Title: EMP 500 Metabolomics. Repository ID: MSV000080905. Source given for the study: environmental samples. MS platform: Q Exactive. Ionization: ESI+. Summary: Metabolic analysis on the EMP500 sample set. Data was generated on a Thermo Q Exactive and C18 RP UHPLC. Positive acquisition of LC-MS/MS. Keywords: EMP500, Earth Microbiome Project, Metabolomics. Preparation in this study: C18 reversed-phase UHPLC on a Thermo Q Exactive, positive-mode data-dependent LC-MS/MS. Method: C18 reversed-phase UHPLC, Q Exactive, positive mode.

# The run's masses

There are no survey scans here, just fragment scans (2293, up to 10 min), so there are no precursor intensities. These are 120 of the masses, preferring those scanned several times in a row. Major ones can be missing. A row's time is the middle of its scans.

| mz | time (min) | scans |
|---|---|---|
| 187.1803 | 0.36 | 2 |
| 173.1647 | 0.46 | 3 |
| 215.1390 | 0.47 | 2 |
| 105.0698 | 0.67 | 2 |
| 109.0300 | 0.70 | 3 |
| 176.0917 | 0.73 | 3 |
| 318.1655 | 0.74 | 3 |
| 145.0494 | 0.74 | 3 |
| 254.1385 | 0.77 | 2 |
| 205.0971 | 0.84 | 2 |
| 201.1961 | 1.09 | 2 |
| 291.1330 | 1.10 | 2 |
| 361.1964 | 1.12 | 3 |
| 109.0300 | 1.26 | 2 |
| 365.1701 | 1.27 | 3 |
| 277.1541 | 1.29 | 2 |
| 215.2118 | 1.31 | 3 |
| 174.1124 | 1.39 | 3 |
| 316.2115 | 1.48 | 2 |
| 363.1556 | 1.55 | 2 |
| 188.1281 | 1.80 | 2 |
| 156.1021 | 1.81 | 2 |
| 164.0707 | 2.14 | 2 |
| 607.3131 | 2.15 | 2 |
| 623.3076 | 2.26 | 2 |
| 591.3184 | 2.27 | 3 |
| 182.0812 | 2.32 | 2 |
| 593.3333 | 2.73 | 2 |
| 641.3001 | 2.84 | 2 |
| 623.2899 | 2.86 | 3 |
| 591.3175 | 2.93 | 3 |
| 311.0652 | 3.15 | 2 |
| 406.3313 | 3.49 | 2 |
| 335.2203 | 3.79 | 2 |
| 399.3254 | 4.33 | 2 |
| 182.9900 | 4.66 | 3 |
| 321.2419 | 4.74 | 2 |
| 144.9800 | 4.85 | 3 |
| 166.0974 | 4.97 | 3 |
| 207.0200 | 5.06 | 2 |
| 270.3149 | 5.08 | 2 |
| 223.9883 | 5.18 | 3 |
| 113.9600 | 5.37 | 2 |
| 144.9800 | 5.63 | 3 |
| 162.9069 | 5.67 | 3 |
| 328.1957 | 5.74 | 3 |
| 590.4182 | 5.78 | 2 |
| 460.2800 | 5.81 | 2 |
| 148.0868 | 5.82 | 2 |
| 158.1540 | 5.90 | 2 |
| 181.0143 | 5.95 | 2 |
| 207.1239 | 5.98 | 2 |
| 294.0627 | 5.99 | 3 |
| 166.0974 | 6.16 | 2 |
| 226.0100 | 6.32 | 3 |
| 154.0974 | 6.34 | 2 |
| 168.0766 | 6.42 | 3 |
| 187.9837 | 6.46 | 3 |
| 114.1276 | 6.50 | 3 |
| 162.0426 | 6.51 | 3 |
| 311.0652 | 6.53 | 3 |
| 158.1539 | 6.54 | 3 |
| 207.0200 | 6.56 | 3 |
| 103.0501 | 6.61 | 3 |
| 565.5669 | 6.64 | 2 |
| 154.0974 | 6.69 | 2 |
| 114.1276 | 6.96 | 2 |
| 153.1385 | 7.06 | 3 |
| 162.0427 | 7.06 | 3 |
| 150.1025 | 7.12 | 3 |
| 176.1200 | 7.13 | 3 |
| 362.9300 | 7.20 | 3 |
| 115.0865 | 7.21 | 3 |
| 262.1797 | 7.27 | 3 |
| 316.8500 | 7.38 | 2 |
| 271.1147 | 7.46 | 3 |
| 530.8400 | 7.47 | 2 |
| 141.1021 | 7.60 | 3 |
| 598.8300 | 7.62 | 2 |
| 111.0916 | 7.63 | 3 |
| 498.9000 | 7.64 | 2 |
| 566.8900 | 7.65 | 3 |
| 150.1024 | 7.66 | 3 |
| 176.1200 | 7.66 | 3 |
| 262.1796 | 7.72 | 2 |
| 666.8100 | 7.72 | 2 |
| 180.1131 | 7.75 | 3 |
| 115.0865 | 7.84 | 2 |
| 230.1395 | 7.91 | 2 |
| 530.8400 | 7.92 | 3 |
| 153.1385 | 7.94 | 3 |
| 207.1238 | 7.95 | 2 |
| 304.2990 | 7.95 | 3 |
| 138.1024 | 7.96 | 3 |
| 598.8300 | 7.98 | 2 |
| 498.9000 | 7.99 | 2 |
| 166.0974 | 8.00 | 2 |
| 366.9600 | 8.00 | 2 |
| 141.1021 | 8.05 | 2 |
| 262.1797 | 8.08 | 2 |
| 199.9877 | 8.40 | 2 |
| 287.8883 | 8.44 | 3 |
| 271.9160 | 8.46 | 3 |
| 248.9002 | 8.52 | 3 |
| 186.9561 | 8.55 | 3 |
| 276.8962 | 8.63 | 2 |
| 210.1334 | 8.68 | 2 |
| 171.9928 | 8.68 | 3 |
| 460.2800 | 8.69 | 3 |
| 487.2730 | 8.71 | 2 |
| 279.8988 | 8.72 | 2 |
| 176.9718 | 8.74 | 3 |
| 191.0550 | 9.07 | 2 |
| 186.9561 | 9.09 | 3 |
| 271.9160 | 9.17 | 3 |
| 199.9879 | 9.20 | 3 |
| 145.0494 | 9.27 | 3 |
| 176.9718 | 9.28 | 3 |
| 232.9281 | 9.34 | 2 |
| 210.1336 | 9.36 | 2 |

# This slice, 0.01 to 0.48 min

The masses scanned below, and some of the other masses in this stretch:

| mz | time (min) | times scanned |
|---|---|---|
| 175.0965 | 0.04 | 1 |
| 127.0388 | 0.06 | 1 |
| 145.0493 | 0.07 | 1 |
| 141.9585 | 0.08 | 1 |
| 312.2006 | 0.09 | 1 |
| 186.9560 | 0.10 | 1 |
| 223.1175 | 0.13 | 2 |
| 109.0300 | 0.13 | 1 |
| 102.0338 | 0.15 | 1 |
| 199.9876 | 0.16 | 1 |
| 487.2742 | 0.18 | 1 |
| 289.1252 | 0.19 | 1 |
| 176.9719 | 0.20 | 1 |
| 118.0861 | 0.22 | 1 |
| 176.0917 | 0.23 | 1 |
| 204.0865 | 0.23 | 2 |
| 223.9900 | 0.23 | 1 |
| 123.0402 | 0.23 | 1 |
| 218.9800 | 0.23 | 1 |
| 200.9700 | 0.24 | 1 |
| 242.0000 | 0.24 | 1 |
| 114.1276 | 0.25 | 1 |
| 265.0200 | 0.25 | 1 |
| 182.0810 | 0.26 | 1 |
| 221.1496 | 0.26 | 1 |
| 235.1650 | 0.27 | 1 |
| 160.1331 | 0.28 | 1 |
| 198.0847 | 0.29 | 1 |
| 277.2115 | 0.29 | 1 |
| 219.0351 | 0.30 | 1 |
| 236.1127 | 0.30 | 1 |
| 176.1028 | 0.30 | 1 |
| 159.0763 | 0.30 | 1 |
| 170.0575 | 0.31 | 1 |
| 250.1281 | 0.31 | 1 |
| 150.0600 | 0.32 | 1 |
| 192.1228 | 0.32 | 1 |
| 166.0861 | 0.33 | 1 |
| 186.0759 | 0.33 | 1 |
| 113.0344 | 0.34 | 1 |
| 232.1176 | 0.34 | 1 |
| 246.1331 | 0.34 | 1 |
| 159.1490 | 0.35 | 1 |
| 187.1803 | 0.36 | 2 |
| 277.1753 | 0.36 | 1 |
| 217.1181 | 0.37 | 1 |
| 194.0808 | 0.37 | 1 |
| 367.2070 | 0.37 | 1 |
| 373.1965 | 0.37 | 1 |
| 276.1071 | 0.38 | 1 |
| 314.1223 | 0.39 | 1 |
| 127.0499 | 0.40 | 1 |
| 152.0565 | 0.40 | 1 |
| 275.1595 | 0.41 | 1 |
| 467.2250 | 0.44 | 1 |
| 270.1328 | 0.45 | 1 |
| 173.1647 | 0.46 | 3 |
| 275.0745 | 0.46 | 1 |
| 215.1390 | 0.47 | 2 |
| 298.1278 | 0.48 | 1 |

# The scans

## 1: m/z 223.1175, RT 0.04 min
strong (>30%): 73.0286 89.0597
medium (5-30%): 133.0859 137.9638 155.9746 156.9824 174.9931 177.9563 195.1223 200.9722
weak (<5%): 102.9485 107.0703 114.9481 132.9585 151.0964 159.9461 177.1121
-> Ion C9H19O6+, likely [M+H]+ of C9H18O6; structure open. Estimated probability 0.92. Class: Carboxylic acids and derivatives.
Peak assignments:
  195.1223 C8H19O5+ loss of CO
  133.0859 C6H13O3+ loss of C3H6O3
  89.0597 C4H9O2+
  73.0286 C3H5O2+
Candidates for C9H18O6 [M+H]+, with the chance of each:
  62% 2-[2-[2-(2-hydroxyethoxy)ethoxy]ethoxy]ethyl formate, O=COCCOCCOCCOCCO
  38% not listed

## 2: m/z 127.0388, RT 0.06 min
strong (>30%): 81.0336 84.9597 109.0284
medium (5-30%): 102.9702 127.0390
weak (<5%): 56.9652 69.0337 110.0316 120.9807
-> The ion is C6H7O3+. Estimated probability 1.00.
Peak assignments:
  127.0390 precursor
  109.0284 C6H5O2+ loss of H2O
  81.0336 C5H5O+ loss of CH2O2
  69.0337 C4H5O+ loss of C2H2O2

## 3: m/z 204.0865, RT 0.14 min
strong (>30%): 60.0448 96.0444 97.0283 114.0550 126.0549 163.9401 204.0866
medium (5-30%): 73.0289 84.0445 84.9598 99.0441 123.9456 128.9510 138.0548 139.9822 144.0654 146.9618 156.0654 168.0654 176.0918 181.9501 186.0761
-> The ion is C8H14NO5+. Estimated probability 0.99.
Peak assignments:
  204.0866 precursor
  186.0761 C8H12NO4+ loss of H2O
  176.0918 C7H14NO4+ loss of CO
  168.0654 C8H10NO3+ loss of 2 H2O
  156.0654 C7H10NO3+ loss of CH4O2
  144.0654 C6H10NO3+ loss of C2H4O2
  138.0548 C7H8NO2+
  126.0549 C6H8NO2+ loss of C2H6O3
  114.0550 C5H8NO2+ loss of C3H6O3
  99.0441 C5H7O2+
  97.0283 C5H5O2+
  96.0444 C5H6NO+
  84.0445 C4H6NO+
  73.0289 C3H5O2+
  60.0448 C2H6NO+
Candidates, with the chance of each:
  7% CC(=O)NC1C(O)C(O)OC(CO)C1O as [M+H-H2O]+
  6% CC(=O)NC1C(O)C2COC(O2)C1O as [M+H]+
  87% not listed

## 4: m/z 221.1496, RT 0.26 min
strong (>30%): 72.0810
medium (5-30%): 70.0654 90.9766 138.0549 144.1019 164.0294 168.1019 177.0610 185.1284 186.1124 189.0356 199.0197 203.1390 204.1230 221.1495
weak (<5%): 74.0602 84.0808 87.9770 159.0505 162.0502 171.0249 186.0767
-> Ion C9H21N2O4+, likely [M+H]+ of C9H20N2O4; structure open. Estimated probability 0.95. Class: Organooxygen compounds.
Peak assignments:
  221.1495 precursor
  204.1230 C9H18NO4+ loss of NH3
  203.1390 C9H19N2O3+ loss of H2O
  186.1124 C9H16NO3+ loss of H2O + NH3
  185.1284 C9H17N2O2+ loss of 2 H2O
  168.1019 C9H14NO2+ loss of 2 H2O + NH3
  144.1019 C7H14NO2+ loss of C2H7NO2
  72.0810 C4H10N+
  70.0654 C4H8N+
Candidates for C9H20N2O4 [M+H]+, with the chance of each:
  18% NCCCCNCC(=O)C(O)C(O)CO (in silico)
  7% 2-(4-aminobutylamino)oxane-3,4,5-triol, NCCCCNC1OCC(O)C(O)C1O
  75% not listed

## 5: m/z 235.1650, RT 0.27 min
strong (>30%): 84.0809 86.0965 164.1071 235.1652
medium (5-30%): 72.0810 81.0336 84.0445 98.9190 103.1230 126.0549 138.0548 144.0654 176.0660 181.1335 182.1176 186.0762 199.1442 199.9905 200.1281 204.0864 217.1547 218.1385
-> Ion C10H23N2O4+, likely [M+H]+ of C10H22N2O4; structure open. Estimated probability 0.92.
Peak assignments:
  235.1652 precursor
  218.1385 C10H20NO4+ loss of NH3
  217.1547 C10H21N2O3+ loss of H2O
  200.1281 C10H18NO3+ loss of H2O + NH3
  199.1442 C10H19N2O2+ loss of 2 H2O
  182.1176 C10H16NO2+ loss of 2 H2O + NH3
  181.1335 C10H17N2O+ loss of 3 H2O
  164.1071 C10H14NO+
  126.0549 C6H8NO2+
  103.1230 C5H15N2+
  86.0965 C5H12N+
  84.0809 C5H10N+
  84.0445 C4H6NO+
  81.0336 C5H5O+
  72.0810 C4H10N+
Candidates for C10H22N2O4 [M+H]+, with the chance of each:
  39% 1-(5-aminopentylamino)-3,4,5-trihydroxypentan-2-one, NCCCCCNCC(=O)C(O)C(O)CO
  3% NCCCCCNCC1OC(O)C(O)C1O (in silico)
  58% not listed

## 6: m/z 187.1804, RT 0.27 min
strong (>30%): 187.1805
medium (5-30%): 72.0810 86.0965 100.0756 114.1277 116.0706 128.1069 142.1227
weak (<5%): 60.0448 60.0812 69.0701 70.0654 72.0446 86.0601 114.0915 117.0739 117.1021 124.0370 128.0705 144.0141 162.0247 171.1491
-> The ion is C10H23N2O+. Estimated probability 1.00.
Peak assignments:
  187.1805 precursor
  171.1491 C9H19N2O+ loss of CH4
  142.1227 C8H16NO+ loss of C2H7N
  128.1069 C7H14NO+ loss of C3H9N
  117.1021 C5H13N2O+ loss of C5H10
  114.1277 C7H16N+ loss of C3H7NO
  114.0915 C6H12NO+ loss of C4H11N
  100.0756 C5H10NO+ loss of C5H13N
  86.0965 C5H12N+
  86.0601 C4H8NO+
  72.0810 C4H10N+
  72.0446 C3H6NO+
  70.0654 C4H8N+
  69.0701 C5H9+
  60.0812 C3H10N+
  60.0448 C2H6NO+
Candidates for C10H23N2O [M]+, with the chance of each:
  24% 5-acetamidopentyl(trimethyl)azanium, CC(=O)NCCCCC[N+](C)(C)C
  76% not listed

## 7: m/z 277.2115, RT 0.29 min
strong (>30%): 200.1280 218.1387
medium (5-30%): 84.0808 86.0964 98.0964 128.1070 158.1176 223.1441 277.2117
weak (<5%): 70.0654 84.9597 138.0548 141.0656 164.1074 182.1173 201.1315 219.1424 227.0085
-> Ion formula probably C13H29N2O4+. This ion alone may not settle the call. Estimated probability 0.71.
Peak assignments:
  277.2117 precursor
  218.1387 C10H20NO4+ loss of C3H9N
  200.1280 C10H18NO3+
  158.1176 C8H16NO2+
  141.0656 C6H9N2O2+
  128.1070 C7H14NO+
  98.0964 C6H12N+
  86.0964 C5H12N+
  84.0808 C5H10N+

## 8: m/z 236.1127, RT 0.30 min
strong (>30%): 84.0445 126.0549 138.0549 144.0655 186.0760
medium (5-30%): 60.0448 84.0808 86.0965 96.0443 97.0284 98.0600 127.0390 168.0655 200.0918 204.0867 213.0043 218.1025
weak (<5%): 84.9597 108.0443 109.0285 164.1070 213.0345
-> [M+H]+ of C9H17NO6; probably Methyl 2-acetamido-2-deoxy-glucopyranoside, COC1OC(CO)C(O)C(O)C1NC(C)=O or a near isomer. Estimated probability 0.82. Class: Organooxygen compounds.
Peak assignments:
  218.1025 C9H16NO5+ loss of H2O
  204.0867 C8H14NO5+ loss of CH4O
  200.0918 C9H14NO4+ loss of 2 H2O
  186.0760 C8H12NO4+
  168.0655 C8H10NO3+
  144.0655 C6H10NO3+ loss of C3H8O3
  138.0549 C7H8NO2+
  127.0390 C6H7O3+
  126.0549 C6H8NO2+
  108.0443 C6H6NO+
  98.0600 C5H8NO+
  97.0284 C5H5O2+
  96.0443 C5H6NO+
  86.0965 C5H12N+
  84.0808 C5H10N+
  84.0445 C4H6NO+
  60.0448 C2H6NO+
Candidates for C9H17NO6 [M+H]+, with the chance of each:
  29% Methyl 2-acetamido-2-deoxy-glucopyranoside, COC1OC(CO)C(O)C(O)C1NC(C)=O
  4% COC1OC(CO)C(O)C(NC(C)=O)C1O
  3% COC1OC(C(O)CO)C(O)C1NC(C)=O
  64% not listed

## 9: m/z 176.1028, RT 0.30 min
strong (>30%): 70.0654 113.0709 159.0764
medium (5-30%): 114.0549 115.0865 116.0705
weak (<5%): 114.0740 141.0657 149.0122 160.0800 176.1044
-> Level 2: Citrulline | C6H13N3O3 | [M+H]+ | N=C(O)NCCCC(N)C(=O)O Isomers are not excluded. Class: Organic acids and derivatives > Carboxylic acids and derivatives.
Peak assignments:
  176.1044 precursor
  159.0764 C6H11N2O3+ loss of NH3
  141.0657 C6H9N2O2+ loss of H2O + NH3
  116.0705 C5H10NO2+ (*CCCC(N)C(=O)O)
  115.0865 C5H11N2O+ loss of CH3NO2
  114.0549 C5H8NO2+ loss of CH6N2O
  113.0709 C5H9N2O+ loss of CH5NO2
  70.0654 C4H8N+

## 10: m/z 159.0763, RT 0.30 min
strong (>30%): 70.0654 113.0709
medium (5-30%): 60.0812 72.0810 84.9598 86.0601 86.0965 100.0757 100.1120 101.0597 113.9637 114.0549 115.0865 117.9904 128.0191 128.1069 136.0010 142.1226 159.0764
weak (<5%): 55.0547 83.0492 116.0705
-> Comes out with scan 9, and together they fit one molecule, C6H13N3O3, as [M+H]+ there and [M+H-NH3]+ here. The ion is then C6H11N2O3+.
Peak assignments:
  159.0764 precursor
  116.0705 C5H10NO2+ loss of HNCO
  115.0865 C5H11N2O+ loss of CO2
  114.0549 C5H8NO2+ loss of CH3NO
  113.0709 C5H9N2O+ loss of CH2O2
  101.0597 C5H9O2+ loss of CH2N2O
  100.0757 C5H10NO+ loss of CHNO2
  86.0601 C4H8NO+ loss of C2H3NO2
  72.0810 C4H10N+ loss of C2HNO3
  70.0654 C4H8N+ loss of C2H3NO3
  60.0812 C3H10N+ loss of C3HNO3
  55.0547 C4H7+

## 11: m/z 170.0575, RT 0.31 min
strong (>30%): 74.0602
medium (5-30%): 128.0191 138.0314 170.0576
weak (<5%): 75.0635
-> Ion C4H13NO4P+, likely [M+H]+ of C4H12NO4P; structure open. A better scan would help confirm this. Estimated probability 0.76.
Peak assignments:
  170.0576 precursor
  138.0314 C3H9NO3P+ loss of CH4O
  74.0602 C3H8NO+ loss of CH5O3P
Candidates for C4H12NO4P [M+H]+, with the chance of each:
  7% 2-(1-hydroxyethylamino)ethylphosphonic acid, CC(O)NCCP(=O)(O)O
  4% 2-(2-hydroxyethylamino)ethylphosphonic acid, O=P(O)(O)CCNCCO
  3% [(3R)-3-amino-2-hydroxybutyl]phosphonic acid, CC(N)C(O)CP(=O)(O)O
  86% not listed

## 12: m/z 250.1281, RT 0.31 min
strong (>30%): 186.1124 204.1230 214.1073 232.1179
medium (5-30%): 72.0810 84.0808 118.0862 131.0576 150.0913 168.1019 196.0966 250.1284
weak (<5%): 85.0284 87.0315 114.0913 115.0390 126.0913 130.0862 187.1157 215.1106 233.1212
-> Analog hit: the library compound | CC(C)CC(NC(C=O)C(O)C(O)C(O)CO)C(=O)O | [M+H]+ | delta -44.0262 | -C2H4O. That gives C10H19NO6 ([M+H]+). The link is tentative.
Peak assignments:
  250.1284 precursor
  232.1179 C10H18NO5+ loss of H2O
  214.1073 C10H16NO4+ loss of 2 H2O
  204.1230 C9H18NO4+ loss of CH2O2
  196.0966 C10H14NO3+ loss of 3 H2O
  186.1124 C9H16NO3+ loss of CH2O2 + H2O
  168.1019 C9H14NO2+
  150.0913 C9H12NO+
  130.0862 C6H12NO2+
  126.0913 C7H12NO+
  114.0913 C6H12NO+
  85.0284 C4H5O2+
  84.0808 C5H10N+

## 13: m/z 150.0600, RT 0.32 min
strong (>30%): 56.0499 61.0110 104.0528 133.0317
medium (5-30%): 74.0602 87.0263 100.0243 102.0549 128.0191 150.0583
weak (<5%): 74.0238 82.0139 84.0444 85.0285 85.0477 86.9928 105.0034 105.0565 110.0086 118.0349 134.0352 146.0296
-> Ion C5H12NO2S+, likely [M+H]+ of C5H11NO2S; structure open. Estimated probability 0.86. Class: Carboxylic acids and derivatives.
Peak assignments:
  150.0583 precursor
  133.0317 C5H9O2S+ loss of NH3
  104.0528 C4H10NS+ loss of CH2O2
  102.0549 C4H8NO2+ loss of CH4S
  87.0263 C4H7S+ loss of CH5NO2
  84.0444 C4H6NO+
  74.0602 C3H8NO+ loss of C2H4OS
  74.0238 C2H4NO2+ loss of C3H8S
  61.0110 C2H5S+ loss of C3H7NO2
  56.0499 C3H6N+ loss of C2H6O2S
Candidates for C5H11NO2S [M+H]+, with the chance of each:
  15% Methionine, CSCCC(N)C(=O)O
  85% not listed

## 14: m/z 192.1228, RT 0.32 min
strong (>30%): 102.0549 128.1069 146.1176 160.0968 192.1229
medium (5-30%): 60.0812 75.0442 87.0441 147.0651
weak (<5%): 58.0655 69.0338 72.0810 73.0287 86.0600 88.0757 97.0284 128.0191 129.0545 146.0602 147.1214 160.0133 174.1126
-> The ion is C8H18NO4+. Estimated probability 0.99.
Peak assignments:
  192.1229 precursor
  174.1126 C8H16NO3+ loss of H2O
  160.0968 C7H14NO3+ loss of CH4O
  147.0651 C6H11O4+ loss of C2H7N
  146.1176 C7H16NO2+ loss of CH2O2
  129.0545 C6H9O3+
  128.1069 C7H14NO+ loss of CH2O2 + H2O
  102.0549 C4H8NO2+ loss of C4H10O2
  97.0284 C5H5O2+
  88.0757 C4H10NO+
  87.0441 C4H7O2+
  75.0442 C3H7O2+
  72.0810 C4H10N+
  60.0812 C3H10N+
  58.0655 C3H8N+

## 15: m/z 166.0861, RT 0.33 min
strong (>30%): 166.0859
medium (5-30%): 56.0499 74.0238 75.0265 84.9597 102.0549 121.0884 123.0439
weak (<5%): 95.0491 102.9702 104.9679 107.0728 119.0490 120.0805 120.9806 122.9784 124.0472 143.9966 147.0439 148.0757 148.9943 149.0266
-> Tentatively Phenylalanine, NC(Cc1ccccc1)C(=O)O (C9H11NO2, [M+H]+). Estimated probability 0.68.
Peak assignments:
  166.0859 precursor
  148.0757 C9H10NO+ loss of H2O
  123.0439 C7H7O2+ loss of C2H5N
  121.0884 C8H11N+•
  120.0805 C8H10N+ loss of CH2O2
  119.0490 C8H7O+ loss of CH5NO
  102.0549 C4H8NO2+ loss of C5H4
  95.0491 C6H7O+ loss of C3H5NO
  74.0238 C2H4NO2+ loss of C7H8
  56.0499 C3H6N+
Candidates for C9H11NO2 [M+H]+, with the chance of each:
  68% Phenylalanine, NC(Cc1ccccc1)C(=O)O
  32% not listed

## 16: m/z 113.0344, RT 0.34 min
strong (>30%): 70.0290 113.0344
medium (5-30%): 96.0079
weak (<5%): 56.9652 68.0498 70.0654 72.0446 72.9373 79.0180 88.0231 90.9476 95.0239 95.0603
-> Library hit: Uracil; C4H4N2O2; [M+H]+; O=c1cc[nH]c(=O)[nH]1. (Diazines).
Peak assignments:
  113.0344 precursor
  96.0079 C4H2NO2+ loss of NH3
  95.0239 C4H3N2O+ loss of H2O
  70.0290 C3H4NO+ loss of HNCO

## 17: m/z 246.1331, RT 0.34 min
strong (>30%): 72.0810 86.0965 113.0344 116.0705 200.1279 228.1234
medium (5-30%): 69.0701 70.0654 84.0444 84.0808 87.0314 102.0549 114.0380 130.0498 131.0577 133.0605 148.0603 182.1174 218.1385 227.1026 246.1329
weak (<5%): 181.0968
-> Ion formula probably C11H20NO5+. Estimated probability 0.78. Class: Carboxylic acids and derivatives.
Peak assignments:
  246.1329 precursor
  228.1234 C11H18NO4+ loss of H2O
  218.1385 C10H20NO4+ loss of CO
  200.1279 C10H18NO3+ loss of CH2O2
  182.1174 C10H16NO2+ loss of CH2O2 + H2O
  148.0603 C5H10NO4+ loss of C6H10O
  130.0498 C5H8NO3+
  116.0705 C5H10NO2+
  102.0549 C4H8NO2+
  86.0965 C5H12N+
  84.0808 C5H10N+
  84.0444 C4H6NO+
  72.0810 C4H10N+
  70.0654 C4H8N+
  69.0701 C5H9+

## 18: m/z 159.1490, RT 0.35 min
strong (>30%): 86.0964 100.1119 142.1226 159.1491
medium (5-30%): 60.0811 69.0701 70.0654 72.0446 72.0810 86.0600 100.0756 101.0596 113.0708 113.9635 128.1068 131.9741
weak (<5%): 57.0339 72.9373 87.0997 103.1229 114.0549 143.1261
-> Ion C8H19N2O+, likely [M+H]+ of C8H18N2O; structure open. Estimated probability 0.93. Class: Carboxylic acids and derivatives.
Peak assignments:
  159.1491 precursor
  142.1226 C8H16NO+ loss of NH3
  128.1068 C7H14NO+ loss of CH5N
  100.1119 C6H14N+ loss of C2H5NO
  100.0756 C5H10NO+ loss of C3H9N
  86.0964 C5H12N+ loss of C3H7NO
  86.0600 C4H8NO+ loss of C4H11N
  72.0810 C4H10N+ loss of C4H9NO
  72.0446 C3H6NO+ loss of C5H13N
  70.0654 C4H8N+ loss of C4H11NO
  69.0701 C5H9+ loss of C3H10N2O
  60.0811 C3H10N+ loss of C5H9NO
  57.0339 C3H5O+

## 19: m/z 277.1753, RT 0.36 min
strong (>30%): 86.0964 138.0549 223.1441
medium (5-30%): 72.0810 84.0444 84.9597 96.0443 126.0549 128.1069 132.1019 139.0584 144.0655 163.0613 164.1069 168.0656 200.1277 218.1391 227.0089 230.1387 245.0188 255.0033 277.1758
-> Ion C12H25N2O5+, likely [M+H]+ of C12H24N2O5; structure open. A better scan would help confirm this. Estimated probability 0.89.
Peak assignments:
  277.1758 precursor
  230.1387 C11H20NO4+ loss of CH5NO
  223.1441 C12H19N2O2+ loss of 3 H2O
  218.1391 C10H20NO4+ loss of C2H5NO
  200.1277 C10H18NO3+ loss of C2H7NO2
  164.1069 C10H14NO+
  144.0655 C6H10NO3+
  138.0549 C7H8NO2+
  132.1019 C6H14NO2+
  128.1069 C7H14NO+
  126.0549 C6H8NO2+
  96.0443 C5H6NO+
  86.0964 C5H12N+
  84.0444 C4H6NO+
  72.0810 C4H10N+
Candidates for C12H24N2O5 [M+H]+, with the chance of each:
  12% CC(=O)NCCCCCNCC(=O)C(O)C(O)CO (in silico)
  4% CC(=O)NCCCCCNCC1(O)OCC(O)C1O (in silico)
  84% not listed

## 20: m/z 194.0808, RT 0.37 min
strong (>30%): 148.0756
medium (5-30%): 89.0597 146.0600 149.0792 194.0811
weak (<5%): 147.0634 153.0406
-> Ion C10H12NO3+, likely [M+H]+ of C10H11NO3; structure open. Estimated probability 0.98.
Peak assignments:
  194.0811 precursor
  148.0756 C9H10NO+ loss of CH2O2
  146.0600 C9H8NO+ loss of CH4O2
  89.0597 C4H9O2+
Candidates for C10H11NO3 [M+H]+, with the chance of each:
  19% 7-hydroxy-1,2,3,4-tetrahydroisoquinoline-3-carboxylic acid, O=C(O)C1Cc2ccc(O)cc2CN1
  7% 6-hydroxy-1,2,3,4-tetrahydroisoquinoline-3-carboxylic acid, O=C(O)C1Cc2cc(O)ccc2CN1
  74% not listed

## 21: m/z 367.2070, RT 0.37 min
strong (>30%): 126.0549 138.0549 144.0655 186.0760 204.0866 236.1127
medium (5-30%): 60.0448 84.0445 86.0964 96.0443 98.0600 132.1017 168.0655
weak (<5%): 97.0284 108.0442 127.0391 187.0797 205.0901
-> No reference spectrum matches. Ranked ion formulas (unconfirmed): C15H31N2O8+ 0.39. Low-mass fragments fit 144.0655 C6H10NO3+, 138.0549 C7H8NO2+, 132.1017 C6H14NO2+, 126.0549 C6H8NO2+, 98.0600 C5H8NO+, 96.0443 C5H6NO+, 86.0964 C5H12N+, 84.0445 C4H6NO+, 60.0448 C2H6NO+.

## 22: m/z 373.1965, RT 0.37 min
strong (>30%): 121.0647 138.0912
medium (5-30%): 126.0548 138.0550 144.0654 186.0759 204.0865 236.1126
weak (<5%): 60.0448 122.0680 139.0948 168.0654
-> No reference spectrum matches. Ranked ion formulas (unconfirmed): C17H29N2O7+ 0.82. Under C17H29N2O7+: fragment formulas: 236.1126 C9H18NO6+, 204.0865 C8H14NO5+, 186.0759 C8H12NO4+, 144.0654 C6H10NO3+, 138.0912 C8H12NO+, 138.0550 C7H8NO2+, 126.0548 C6H8NO2+, 121.0647 C8H9O+.

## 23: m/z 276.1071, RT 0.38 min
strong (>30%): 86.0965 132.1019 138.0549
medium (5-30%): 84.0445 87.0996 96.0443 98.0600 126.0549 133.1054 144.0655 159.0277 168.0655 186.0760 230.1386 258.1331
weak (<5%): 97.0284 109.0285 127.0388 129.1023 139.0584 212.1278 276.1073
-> The ion is C11H18NO7+. Estimated probability 0.99. Class: Organooxygen compounds.
Peak assignments:
  276.1073 precursor
  186.0760 C8H12NO4+ loss of C3H6O3
  168.0655 C8H10NO3+
  144.0655 C6H10NO3+
  138.0549 C7H8NO2+
  132.1019 C6H14NO2+
  126.0549 C6H8NO2+
  98.0600 C5H8NO+
  96.0443 C5H6NO+
  86.0965 C5H12N+
  84.0445 C4H6NO+

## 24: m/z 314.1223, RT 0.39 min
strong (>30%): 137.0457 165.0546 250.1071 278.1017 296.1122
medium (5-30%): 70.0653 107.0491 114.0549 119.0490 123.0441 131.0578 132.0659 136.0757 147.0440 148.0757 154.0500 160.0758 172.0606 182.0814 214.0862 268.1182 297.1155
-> Ion C14H20NO7+, likely [M+H]+ of C14H19NO7; structure open. Estimated probability 0.99. Class: Carboxylic acids and derivatives.
Peak assignments:
  296.1122 C14H18NO6+ loss of H2O
  278.1017 C14H16NO5+ loss of 2 H2O
  268.1182 C13H18NO5+ loss of CH2O2
  250.1071 C13H16NO4+ loss of CH2O2 + H2O
  214.0862 C13H12NO2+
  182.0814 C9H12NO3+
  172.0606 C7H10NO4+
  165.0546 C9H9O3+
  160.0758 C10H10NO+
  154.0500 C7H8NO3+
  148.0757 C9H10NO+
  147.0440 C9H7O2+
  136.0757 C8H10NO+
  132.0659 C5H10NO3+
  123.0441 C7H7O2+
  119.0490 C8H7O+
  114.0549 C5H8NO2+
  107.0491 C7H7O+
  70.0653 C4H8N+
Candidates for C14H19NO7 [M+H]+, with the chance of each:
  13% O=C(O)C(Cc1ccc(O)cc1)NCC1(O)OCC(O)C1O (in silico)
  6% O=C(O)C(Cc1ccc(O)cc1)NCC(=O)C(O)C(O)CO (in silico)
  81% not listed

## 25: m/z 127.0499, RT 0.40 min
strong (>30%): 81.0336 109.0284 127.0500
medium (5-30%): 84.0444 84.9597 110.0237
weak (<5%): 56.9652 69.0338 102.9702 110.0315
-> The ion is C5H7N2O2+. A better scan would help confirm this.

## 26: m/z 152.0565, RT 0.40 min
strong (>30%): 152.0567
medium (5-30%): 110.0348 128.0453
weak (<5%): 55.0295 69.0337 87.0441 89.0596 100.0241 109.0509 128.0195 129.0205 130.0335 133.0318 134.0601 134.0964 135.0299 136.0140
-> The ion is C5H6N5O+. Estimated probability 1.00. Class: Imidazopyrimidines.
Peak assignments:
  152.0567 precursor
  135.0299 C5H3N4O+ loss of NH3
  110.0348 C4H4N3O+ loss of CH2N2

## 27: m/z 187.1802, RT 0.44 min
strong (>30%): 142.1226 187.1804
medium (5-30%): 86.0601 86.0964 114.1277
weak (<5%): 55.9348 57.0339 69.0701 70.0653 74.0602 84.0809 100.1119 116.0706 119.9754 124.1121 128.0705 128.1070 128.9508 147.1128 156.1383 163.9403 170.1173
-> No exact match. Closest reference: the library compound, CCNCCCCCNC(C)=O ([M+H]+ 173.1648), shifted by +14.0157 (+CH2). Likely C10H22N2O, observed as [M+H]+. The scaffold is a hypothesis.
Peak assignments:
  187.1804 precursor
  142.1226 C8H16NO+ loss of C2H7N
  128.1070 C7H14NO+ loss of C3H9N
  114.1277 C7H16N+ loss of C3H7NO
  100.1119 C6H14N+ loss of C4H9NO
  86.0964 C5H12N+
  86.0601 C4H8NO+
  74.0602 C3H8NO+
  69.0701 C5H9+

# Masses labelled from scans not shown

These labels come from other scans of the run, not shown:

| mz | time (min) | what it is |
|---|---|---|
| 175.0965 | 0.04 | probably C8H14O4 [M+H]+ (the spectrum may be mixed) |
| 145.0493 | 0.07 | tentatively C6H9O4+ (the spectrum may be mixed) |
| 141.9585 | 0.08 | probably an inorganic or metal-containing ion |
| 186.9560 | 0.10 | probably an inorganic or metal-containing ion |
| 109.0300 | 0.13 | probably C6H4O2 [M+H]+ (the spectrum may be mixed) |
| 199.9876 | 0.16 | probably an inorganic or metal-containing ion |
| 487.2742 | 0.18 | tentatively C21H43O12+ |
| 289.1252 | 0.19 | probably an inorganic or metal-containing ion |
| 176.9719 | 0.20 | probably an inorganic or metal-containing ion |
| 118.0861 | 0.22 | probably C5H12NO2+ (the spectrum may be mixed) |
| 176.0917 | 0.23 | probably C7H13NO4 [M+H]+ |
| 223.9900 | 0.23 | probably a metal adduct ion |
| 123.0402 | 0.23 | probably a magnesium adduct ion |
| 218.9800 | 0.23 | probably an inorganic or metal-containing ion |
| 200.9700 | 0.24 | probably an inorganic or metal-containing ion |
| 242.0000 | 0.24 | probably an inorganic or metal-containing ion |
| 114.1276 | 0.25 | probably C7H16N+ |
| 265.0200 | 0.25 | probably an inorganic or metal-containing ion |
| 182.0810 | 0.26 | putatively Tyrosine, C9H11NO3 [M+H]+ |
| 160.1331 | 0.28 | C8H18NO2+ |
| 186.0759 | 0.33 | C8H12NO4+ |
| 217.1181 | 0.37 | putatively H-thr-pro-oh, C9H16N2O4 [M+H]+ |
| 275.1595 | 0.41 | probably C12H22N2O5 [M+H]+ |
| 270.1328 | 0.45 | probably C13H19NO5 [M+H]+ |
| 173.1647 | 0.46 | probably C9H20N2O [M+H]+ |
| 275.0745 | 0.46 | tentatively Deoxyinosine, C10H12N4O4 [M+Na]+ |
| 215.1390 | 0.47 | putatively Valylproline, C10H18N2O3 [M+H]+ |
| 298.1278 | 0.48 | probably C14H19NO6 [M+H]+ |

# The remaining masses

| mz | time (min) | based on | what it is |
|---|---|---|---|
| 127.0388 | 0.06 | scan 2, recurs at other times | C6H7O3+ (perhaps background, or a peak's tail) |
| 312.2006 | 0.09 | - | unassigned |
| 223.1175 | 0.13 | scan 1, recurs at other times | probably C9H18O6 [M+H]+ (perhaps background, or a peak's tail) |
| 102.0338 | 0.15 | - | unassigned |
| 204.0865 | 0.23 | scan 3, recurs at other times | C8H14NO5+ (perhaps background, or a peak's tail) |
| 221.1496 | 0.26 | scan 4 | probably C9H20N2O4 [M+H]+ |
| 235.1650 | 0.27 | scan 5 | probably C10H22N2O4 [M+H]+ |
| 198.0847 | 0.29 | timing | probably [M+Na]+ of the molecule that gives 176.1028 (putatively Citrulline) |
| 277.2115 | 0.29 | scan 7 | tentatively C13H29N2O4+ |
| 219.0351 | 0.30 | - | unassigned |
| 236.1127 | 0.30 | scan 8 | likely Methyl 2-acetamido-2-deoxy-glucopyranoside or an isomer, C9H17NO6 [M+H]+ |
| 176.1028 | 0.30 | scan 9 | putatively Citrulline, C6H13N3O3 [M+H]+ |
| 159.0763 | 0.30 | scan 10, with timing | probably [M+H-NH3]+ of the molecule that gives 176.1028 (putatively Citrulline) |
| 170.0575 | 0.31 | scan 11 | probably C4H12NO4P [M+H]+ |
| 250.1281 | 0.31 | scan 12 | probably C10H19NO6 [M+H]+ |
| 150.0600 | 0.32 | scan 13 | probably C5H11NO2S [M+H]+ |
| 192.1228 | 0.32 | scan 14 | C8H18NO4+ |
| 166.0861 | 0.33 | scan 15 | tentatively Phenylalanine, C9H11NO2 [M+H]+ |
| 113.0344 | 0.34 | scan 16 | putatively Uracil, C4H4N2O2 [M+H]+ |
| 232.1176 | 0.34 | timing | probably [M+H-H2O]+ of the molecule that gives 250.1281 (C10H19NO6) |
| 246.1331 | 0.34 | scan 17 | tentatively C11H20NO5+ |
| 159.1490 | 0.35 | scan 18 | probably C8H18N2O [M+H]+ |
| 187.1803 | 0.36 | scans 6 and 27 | probably C10H22N2O [M+H]+ |
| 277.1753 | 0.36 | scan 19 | probably C12H24N2O5 [M+H]+ |
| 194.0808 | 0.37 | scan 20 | probably C10H11NO3 [M+H]+ |
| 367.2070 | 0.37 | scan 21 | unassigned |
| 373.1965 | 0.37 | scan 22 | unassigned |
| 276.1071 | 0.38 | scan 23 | C11H18NO7+ |
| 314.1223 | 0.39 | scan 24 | probably C14H19NO7 [M+H]+ |
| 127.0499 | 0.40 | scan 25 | probably C5H7N2O2+ |
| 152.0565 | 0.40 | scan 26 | C5H6N5O+ |
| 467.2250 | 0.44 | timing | probably [2M+K]+ of the molecule that gives 215.1390 (putatively Valylproline) |

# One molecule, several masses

- At 0.30 min, 3 masses probably come from one molecule, putatively Citrulline (C6H13N3O3): 176.1028 [M+H]+, 198.0847 [M+Na]+ and 159.0763 [M+H-NH3]+.
- At 0.31 min, 2 masses probably come from one molecule, C10H19NO6: 250.1281 [M+H]+ and 232.1176 [M+H-H2O]+.
- At 0.47 min, 2 masses probably come from one molecule, putatively Valylproline (C10H18N2O3): 215.1390 [M+H]+ and 467.2250 [2M+K]+.